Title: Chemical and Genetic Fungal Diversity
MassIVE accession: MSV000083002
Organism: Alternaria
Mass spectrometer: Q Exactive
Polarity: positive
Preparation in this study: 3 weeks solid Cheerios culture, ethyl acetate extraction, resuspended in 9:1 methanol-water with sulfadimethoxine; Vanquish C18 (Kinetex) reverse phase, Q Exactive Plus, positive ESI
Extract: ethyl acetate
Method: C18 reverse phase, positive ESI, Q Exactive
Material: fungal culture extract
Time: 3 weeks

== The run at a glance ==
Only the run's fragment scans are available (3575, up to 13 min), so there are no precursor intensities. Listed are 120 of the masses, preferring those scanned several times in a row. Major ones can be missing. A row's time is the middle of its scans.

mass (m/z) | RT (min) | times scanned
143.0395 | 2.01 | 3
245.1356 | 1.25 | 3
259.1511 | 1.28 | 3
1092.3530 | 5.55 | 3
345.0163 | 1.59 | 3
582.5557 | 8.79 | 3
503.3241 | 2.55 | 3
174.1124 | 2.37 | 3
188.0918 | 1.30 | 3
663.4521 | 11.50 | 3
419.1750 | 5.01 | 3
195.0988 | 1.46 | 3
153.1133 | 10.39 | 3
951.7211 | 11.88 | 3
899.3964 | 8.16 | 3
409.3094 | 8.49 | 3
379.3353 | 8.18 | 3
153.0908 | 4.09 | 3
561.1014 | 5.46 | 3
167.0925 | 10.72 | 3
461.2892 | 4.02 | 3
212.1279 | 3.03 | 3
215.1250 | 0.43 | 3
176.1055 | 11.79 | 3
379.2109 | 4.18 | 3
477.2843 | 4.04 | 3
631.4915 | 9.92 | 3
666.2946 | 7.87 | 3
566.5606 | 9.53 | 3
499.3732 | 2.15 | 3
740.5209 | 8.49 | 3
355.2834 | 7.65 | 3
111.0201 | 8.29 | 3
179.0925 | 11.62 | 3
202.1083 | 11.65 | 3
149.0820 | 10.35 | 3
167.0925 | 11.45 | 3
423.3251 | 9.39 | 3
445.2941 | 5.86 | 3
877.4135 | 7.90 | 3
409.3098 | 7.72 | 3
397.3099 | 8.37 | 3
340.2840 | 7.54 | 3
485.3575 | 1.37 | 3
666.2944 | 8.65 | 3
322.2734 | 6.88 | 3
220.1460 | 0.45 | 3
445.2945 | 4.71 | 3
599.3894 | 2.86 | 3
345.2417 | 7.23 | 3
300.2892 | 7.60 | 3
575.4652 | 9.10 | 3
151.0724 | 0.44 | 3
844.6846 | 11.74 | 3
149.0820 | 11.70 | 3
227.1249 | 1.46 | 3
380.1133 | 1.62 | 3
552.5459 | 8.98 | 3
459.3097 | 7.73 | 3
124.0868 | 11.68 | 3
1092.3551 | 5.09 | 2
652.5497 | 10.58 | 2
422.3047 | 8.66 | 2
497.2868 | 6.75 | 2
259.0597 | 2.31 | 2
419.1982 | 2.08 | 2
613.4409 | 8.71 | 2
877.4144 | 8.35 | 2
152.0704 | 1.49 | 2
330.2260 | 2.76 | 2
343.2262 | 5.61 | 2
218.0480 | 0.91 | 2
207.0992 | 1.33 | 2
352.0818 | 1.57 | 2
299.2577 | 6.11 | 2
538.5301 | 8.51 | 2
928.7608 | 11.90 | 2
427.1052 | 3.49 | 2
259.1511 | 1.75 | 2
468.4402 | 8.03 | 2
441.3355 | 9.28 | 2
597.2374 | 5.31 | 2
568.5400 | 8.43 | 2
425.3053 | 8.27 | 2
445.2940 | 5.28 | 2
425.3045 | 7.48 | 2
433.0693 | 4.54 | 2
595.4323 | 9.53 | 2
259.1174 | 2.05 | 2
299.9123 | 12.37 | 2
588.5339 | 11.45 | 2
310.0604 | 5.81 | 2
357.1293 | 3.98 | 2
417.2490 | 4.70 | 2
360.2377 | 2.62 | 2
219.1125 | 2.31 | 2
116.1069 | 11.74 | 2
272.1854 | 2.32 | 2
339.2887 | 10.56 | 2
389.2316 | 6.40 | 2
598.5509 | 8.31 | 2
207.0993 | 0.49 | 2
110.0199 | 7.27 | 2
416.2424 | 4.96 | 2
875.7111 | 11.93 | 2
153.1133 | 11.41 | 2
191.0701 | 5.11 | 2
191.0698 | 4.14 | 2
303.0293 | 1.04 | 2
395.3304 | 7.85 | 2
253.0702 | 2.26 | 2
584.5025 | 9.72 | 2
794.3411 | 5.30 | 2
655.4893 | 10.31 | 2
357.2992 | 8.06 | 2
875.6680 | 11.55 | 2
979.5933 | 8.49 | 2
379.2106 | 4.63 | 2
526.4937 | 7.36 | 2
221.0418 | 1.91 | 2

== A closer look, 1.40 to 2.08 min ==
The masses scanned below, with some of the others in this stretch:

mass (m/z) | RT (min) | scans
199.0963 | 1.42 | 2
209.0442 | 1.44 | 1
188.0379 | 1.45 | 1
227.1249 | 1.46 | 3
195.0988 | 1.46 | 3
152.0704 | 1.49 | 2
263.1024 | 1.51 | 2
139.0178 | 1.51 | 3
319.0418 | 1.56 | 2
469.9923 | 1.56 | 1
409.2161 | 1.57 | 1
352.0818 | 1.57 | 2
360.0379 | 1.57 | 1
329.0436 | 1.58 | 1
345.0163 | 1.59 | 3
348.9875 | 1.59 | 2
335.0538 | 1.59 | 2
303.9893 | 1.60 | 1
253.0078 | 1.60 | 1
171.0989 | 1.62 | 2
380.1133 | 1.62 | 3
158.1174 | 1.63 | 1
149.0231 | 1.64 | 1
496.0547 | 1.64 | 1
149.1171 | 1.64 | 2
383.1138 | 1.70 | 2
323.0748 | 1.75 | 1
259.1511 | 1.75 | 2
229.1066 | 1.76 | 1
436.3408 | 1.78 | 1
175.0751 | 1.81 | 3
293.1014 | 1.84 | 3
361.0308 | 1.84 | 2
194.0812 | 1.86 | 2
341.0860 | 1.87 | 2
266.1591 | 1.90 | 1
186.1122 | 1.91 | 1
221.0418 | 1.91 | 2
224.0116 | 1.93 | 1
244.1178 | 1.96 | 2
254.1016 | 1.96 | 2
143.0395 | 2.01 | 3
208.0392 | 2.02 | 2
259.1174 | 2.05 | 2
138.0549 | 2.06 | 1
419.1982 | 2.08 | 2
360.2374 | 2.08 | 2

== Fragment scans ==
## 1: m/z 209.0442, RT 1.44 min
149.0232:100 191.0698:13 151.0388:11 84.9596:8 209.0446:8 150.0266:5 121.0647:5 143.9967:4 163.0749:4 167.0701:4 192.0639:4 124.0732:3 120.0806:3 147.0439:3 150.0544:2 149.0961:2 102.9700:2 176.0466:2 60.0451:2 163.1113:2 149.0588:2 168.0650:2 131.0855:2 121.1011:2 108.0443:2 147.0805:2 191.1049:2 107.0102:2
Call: Likely formula C10H8O5 ([M+H]+, ion C10H9O5+).
Peaks: m/z 209.0446 C10H9O5+ precursor; m/z 151.0388 C8H7O3+ (C2H2O2 lost); m/z 149.0232 C8H5O3+ (C2H4O2 lost); m/z 121.0647 C8H9O+ (C2O4 lost)

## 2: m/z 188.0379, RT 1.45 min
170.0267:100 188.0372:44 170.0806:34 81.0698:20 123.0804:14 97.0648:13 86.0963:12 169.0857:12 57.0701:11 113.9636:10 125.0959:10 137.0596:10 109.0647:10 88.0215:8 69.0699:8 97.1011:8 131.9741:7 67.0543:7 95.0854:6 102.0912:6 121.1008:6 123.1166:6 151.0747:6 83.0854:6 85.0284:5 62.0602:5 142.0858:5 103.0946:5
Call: Losses from the precursor: H2O to 170.0267. Low-mass fragments fit 109.0647 C7H9O+, 97.0648 C6H9O+, 85.0284 C4H5O2+, 81.0698 C6H9+, 69.0699 C5H9+, 67.0543 C5H7+, 62.0602 C2H8NO+, 57.0701 C4H9+.

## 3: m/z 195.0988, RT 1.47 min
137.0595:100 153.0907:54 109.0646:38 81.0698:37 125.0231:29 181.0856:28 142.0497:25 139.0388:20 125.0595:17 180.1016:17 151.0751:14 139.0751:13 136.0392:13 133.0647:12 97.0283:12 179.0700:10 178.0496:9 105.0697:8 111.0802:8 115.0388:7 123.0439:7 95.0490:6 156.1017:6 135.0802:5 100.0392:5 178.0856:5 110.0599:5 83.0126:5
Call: Likely formula C9H16O3 ([M+Na]+, ion C9H16NaO3+).

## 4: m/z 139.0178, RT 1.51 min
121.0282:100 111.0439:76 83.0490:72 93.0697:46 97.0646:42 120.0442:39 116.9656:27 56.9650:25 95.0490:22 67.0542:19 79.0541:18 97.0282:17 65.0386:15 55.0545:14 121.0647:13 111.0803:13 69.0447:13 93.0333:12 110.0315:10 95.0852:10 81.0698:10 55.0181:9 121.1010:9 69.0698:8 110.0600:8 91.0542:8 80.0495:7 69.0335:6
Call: Low-mass fragments fit 65.0386 C5H5+, 55.0545 C4H7+.

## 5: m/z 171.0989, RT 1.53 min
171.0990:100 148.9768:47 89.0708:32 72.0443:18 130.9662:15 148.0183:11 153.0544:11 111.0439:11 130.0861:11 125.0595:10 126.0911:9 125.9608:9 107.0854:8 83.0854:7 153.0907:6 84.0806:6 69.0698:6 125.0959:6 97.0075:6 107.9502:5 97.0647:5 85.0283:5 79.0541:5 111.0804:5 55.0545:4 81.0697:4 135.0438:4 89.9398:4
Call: Best ion formula, uncertain: C12H12N+. What was isolated is the M+1 isotope of that ion.

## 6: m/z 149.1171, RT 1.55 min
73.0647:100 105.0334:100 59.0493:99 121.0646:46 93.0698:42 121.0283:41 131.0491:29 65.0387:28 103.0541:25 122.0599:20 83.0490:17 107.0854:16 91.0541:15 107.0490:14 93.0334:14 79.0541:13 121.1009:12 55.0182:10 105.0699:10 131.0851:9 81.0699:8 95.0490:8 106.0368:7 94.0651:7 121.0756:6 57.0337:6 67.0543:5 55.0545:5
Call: Likely formula C7H16O3 ([M+H]+, ion C7H17O3+).

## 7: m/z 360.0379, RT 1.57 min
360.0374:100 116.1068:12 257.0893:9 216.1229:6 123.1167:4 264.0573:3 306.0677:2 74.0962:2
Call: Low-mass fragments fit 123.1167 C9H15+, 116.1068 C6H14NO+, 74.0962 C4H12N+.

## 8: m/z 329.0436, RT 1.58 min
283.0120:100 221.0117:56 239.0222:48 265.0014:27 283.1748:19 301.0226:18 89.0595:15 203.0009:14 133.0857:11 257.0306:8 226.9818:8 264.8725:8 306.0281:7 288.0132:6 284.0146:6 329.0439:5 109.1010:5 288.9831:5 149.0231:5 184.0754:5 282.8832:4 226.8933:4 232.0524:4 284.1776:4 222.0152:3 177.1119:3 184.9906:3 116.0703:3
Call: Low-mass fragments fit 109.1010 C8H13+, 89.0595 C4H9O2+.

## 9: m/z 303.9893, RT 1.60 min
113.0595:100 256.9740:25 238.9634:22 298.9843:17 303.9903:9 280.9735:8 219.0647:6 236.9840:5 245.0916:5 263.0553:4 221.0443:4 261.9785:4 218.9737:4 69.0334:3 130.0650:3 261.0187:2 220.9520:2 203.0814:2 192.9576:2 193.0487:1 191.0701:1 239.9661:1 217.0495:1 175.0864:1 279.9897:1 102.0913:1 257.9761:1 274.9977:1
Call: Best ion formula, uncertain: C13H9Cl2NNaO2+. This ion alone may not settle the call.

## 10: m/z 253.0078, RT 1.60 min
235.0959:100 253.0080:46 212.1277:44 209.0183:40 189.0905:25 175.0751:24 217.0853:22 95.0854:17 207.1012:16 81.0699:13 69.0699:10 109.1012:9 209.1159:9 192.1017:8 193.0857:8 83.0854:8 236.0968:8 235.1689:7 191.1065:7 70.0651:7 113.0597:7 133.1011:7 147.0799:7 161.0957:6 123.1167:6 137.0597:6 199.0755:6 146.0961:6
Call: Best ion formula, uncertain: C5H11NaO8P+. The call may need more than this one scan. Much of the strong signal is not assigned to this ion.

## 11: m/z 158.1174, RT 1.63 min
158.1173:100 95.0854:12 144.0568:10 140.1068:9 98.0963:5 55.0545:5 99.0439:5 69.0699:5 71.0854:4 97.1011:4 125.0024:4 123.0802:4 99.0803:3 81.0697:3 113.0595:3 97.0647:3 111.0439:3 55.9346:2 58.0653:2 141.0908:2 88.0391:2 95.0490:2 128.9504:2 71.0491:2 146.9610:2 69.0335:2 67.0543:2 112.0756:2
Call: Likely formula C8H15NO2 ([M+H]+, ion C8H16NO2+).
Peaks: m/z 158.1173 C8H16NO2+ precursor; m/z 141.0908 C8H13O2+ (NH3 lost); m/z 140.1068 C8H14NO+ (H2O lost); m/z 123.0802 C8H11O+ (H2O + NH3 lost); m/z 113.0595 C6H9O2+ (C2H7N lost); m/z 112.0756 C6H10NO+ (C2H6O lost); m/z 99.0803 C6H11O+ (C2H5NO lost); m/z 99.0439 C5H7O2+ (C3H9N lost); m/z 98.0963 C6H12N+ (C2H4O2 lost); m/z 97.1011 C7H13+ (CH3NO2 lost); m/z 97.0647 C6H9O+ (C2H7NO lost); m/z 95.0854 C7H11+ (CH5NO2 lost); m/z 95.0490 C6H7O+; m/z 88.0391 C3H6NO2+ (C5H10 lost); m/z 81.0697 C6H9+ (C2H7NO2 lost); m/z 71.0854 C5H11+ (C3H5NO2 lost); m/z 71.0491 C4H7O+ (C4H9NO lost); m/z 69.0699 C5H9+ (C3H7NO2 lost); m/z 69.0335 C4H5O+ (C4H11NO lost); m/z 67.0543 C5H7+ (C3H9NO2 lost); m/z 58.0653 C3H8N+; m/z 55.0545 C4H7+
Candidates for C8H15NO2 [M+H]+, with the chance of each: 3-iminooctanoic acid, CCCCCC(=N)CC(=O)O: 4%; 5-(hydroxymethyl)-4-propan-2-ylpyrrolidin-2-one, CC(C)C1CC(=O)NC1CO: 4%; 5-butan-2-yl-4-hydroxypyrrolidin-2-one, CCC(C)C1NC(=O)CC1O: 3%; not listed: 89%

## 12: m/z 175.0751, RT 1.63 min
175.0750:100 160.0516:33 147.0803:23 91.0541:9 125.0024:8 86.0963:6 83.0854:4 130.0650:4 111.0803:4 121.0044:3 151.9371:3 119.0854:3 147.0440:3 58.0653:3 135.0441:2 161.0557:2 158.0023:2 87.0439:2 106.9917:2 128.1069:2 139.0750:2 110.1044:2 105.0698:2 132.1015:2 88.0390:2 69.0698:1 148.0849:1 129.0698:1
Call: Losses from the precursor: CO to 147.0803. Low-mass fragments fit 130.0650 C9H8N+, 128.1069 C7H14NO+, 119.0854 C9H11+, 111.0803 C7H11O+, 105.0698 C8H9+, 91.0541 C7H7+, 86.0963 C5H12N+, 58.0653 C3H8N+.

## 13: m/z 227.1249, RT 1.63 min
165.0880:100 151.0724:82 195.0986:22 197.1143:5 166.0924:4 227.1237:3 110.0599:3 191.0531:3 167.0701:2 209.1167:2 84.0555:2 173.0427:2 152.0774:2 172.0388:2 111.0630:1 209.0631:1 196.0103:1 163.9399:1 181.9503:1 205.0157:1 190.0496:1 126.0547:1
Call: Best ion formula, uncertain: C8H15N6O2+. This ion alone may not settle the call.
Peaks: m/z 227.1237 C8H15N6O2+ precursor; m/z 197.1143 C7H13N6O+ (CH2O lost); m/z 195.0986 C7H11N6O+ (CH4O lost); m/z 165.0880 C6H9N6+ (C2H6O2 lost)

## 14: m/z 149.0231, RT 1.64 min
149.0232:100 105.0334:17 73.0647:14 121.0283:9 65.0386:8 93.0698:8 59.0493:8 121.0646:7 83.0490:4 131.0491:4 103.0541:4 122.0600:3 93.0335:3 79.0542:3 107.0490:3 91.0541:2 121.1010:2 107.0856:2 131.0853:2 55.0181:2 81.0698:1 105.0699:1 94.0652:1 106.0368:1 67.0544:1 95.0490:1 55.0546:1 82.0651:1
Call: Composition C8H5O3+; not identified further.

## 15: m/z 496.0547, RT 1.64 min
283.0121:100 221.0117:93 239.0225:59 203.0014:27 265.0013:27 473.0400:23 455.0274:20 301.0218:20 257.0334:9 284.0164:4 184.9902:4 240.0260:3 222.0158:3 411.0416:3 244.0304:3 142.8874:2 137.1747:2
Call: Ranked ion formulas (unconfirmed): C25H16NNaO7P+ 0.25.

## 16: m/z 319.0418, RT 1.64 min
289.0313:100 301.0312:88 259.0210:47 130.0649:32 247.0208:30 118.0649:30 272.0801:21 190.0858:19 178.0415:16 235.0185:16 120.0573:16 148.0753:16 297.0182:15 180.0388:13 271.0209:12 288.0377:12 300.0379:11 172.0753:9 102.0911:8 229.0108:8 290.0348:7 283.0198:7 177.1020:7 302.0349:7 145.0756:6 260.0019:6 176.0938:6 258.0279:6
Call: Likely metal adduct ion.

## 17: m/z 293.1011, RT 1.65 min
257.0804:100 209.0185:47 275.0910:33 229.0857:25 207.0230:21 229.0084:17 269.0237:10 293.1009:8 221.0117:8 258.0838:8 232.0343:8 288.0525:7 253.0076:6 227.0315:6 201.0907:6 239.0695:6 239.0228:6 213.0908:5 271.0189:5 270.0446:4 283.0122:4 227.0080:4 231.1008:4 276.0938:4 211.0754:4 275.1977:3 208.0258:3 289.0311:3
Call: Tentatively Altenuene, COc1cc(O)c2c(c1)C1=CC(O)C(O)CC1(C)OC2=O (C15H16O6, [M+H]+).
Peaks: m/z 293.1009 C15H17O6+ precursor; m/z 275.0910 C15H15O5+ (H2O lost); m/z 257.0804 C15H13O4+ (2 H2O lost); m/z 239.0695 C15H11O3+ (3 H2O lost); m/z 229.0857 C14H13O3+ (CH2O2 + H2O lost); m/z 213.0908 C14H13O2+ (CH4O4 lost); m/z 201.0907 C13H13O2+ (C2H4O4 lost)
Candidates for C15H16O6 [M+H]+, with the chance of each: Altenuene, COc1cc(O)c2c(c1)C1=CC(O)C(O)CC1(C)OC2=O: 61%; not listed: 39%

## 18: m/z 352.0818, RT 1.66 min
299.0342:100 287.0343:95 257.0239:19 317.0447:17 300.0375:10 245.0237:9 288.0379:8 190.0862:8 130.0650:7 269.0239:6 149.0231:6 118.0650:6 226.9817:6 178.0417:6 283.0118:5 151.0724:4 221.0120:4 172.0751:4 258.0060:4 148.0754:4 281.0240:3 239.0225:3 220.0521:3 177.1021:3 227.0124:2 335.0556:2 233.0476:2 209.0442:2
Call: Tentatively CC(=O)Nc1ccc(C(O)C(CO)NC(=O)C(Cl)Cl)cc1 (C13H16Cl2N2O4, [M+NH4]+). Likely class: Benzene and substituted derivatives.
Peaks: m/z 317.0447 C13H15Cl2N2O3+ (H2O + NH3 lost); m/z 299.0342 C13H13Cl2N2O2+ (2 H2O + NH3 lost); m/z 287.0343 C12H13Cl2N2O2+; m/z 269.0239 C12H11Cl2N2O+; m/z 257.0239 C11H11Cl2N2O+; m/z 245.0237 C10H11Cl2N2O+; m/z 221.0120 C9H11Cl2O2+; m/z 190.0862 C11H12NO2+; m/z 178.0417 C10H9ClN+; m/z 149.0231 C8H5O3+; m/z 130.0650 C9H8N+; m/z 118.0650 C8H8N+
Candidates for C13H16Cl2N2O4 [M+NH4]+, with the chance of each: CC(=O)Nc1ccc(C(O)C(CO)NC(=O)C(Cl)Cl)cc1: 67%; CC(=O)Nc1cccc(C(O)C(CO)NC(=O)C(Cl)Cl)c1 (in silico): 3%; not listed: 30%

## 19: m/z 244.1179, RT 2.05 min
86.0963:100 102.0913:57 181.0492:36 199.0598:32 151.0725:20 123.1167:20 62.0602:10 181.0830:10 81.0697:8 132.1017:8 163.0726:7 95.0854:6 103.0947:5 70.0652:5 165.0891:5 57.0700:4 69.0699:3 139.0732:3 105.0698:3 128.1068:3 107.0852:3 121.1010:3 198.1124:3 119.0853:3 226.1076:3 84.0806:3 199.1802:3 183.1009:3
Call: Best ion formula, uncertain: C11H18NO5+.
Peaks: m/z 199.0598 C9H11O5+ (C2H7N lost); m/z 181.0492 C9H9O4+; m/z 123.1167 C9H15+; m/z 95.0854 C7H11+; m/z 81.0697 C6H9+

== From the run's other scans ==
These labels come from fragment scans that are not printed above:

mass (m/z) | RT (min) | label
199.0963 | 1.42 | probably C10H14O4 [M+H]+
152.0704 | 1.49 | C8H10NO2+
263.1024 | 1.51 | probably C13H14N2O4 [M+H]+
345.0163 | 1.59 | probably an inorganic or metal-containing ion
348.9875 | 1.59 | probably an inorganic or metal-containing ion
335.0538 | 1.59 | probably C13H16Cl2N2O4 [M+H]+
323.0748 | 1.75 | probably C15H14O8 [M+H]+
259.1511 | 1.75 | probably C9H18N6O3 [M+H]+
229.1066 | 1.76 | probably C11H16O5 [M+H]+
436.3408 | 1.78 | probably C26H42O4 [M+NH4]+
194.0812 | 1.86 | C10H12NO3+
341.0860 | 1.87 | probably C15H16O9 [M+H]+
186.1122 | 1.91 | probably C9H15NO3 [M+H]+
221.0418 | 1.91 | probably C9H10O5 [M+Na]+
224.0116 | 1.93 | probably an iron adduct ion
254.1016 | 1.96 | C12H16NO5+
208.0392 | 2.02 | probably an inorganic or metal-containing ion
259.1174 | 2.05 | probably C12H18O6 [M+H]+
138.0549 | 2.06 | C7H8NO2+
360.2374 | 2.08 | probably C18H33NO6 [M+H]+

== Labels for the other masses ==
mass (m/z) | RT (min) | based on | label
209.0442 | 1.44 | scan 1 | probably C10H8O5 [M+H]+
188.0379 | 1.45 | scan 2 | unassigned
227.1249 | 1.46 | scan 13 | tentatively C8H15N6O2+
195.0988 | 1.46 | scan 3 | probably C9H16O3 [M+Na]+
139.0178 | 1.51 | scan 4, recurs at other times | unassigned (perhaps background, or a peak's tail)
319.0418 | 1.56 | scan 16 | probably a metal adduct ion
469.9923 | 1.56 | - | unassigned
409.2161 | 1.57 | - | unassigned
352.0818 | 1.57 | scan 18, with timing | probably [M+NH4]+ of the molecule that gives 335.0538 (C13H16Cl2N2O4)
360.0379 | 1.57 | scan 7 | unassigned
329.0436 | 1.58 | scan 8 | unassigned
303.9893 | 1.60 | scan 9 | tentatively C13H9Cl2NNaO2+
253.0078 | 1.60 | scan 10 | tentatively C5H11NaO8P+ (the spectrum may be mixed)
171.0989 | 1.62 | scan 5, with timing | probably [M+Na]+ of the molecule that gives 149.1171 (C7H16O3)
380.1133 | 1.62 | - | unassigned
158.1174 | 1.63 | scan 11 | probably C8H15NO2 [M+H]+
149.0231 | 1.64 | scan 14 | probably C8H5O3+
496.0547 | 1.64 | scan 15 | unassigned
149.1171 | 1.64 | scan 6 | probably C7H16O3 [M+H]+
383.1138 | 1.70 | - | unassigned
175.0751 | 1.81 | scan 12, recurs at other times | unassigned (perhaps background, or a peak's tail)
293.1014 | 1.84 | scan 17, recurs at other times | tentatively Altenuene, C15H16O6 [M+H]+ (perhaps background, or a peak's tail)
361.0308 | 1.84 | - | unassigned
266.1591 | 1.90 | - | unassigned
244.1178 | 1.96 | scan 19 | tentatively C11H18NO5+
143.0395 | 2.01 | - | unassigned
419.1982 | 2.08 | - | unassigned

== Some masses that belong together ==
- At 1.59 min, 2 masses probably come from one molecule, C13H16Cl2N2O4: 335.0538 [M+H]+ and 352.0818 [M+NH4]+.
- At 1.64 min, 2 masses probably come from one molecule, C7H16O3: 149.1171 [M+H]+ and 171.0989 [M+Na]+.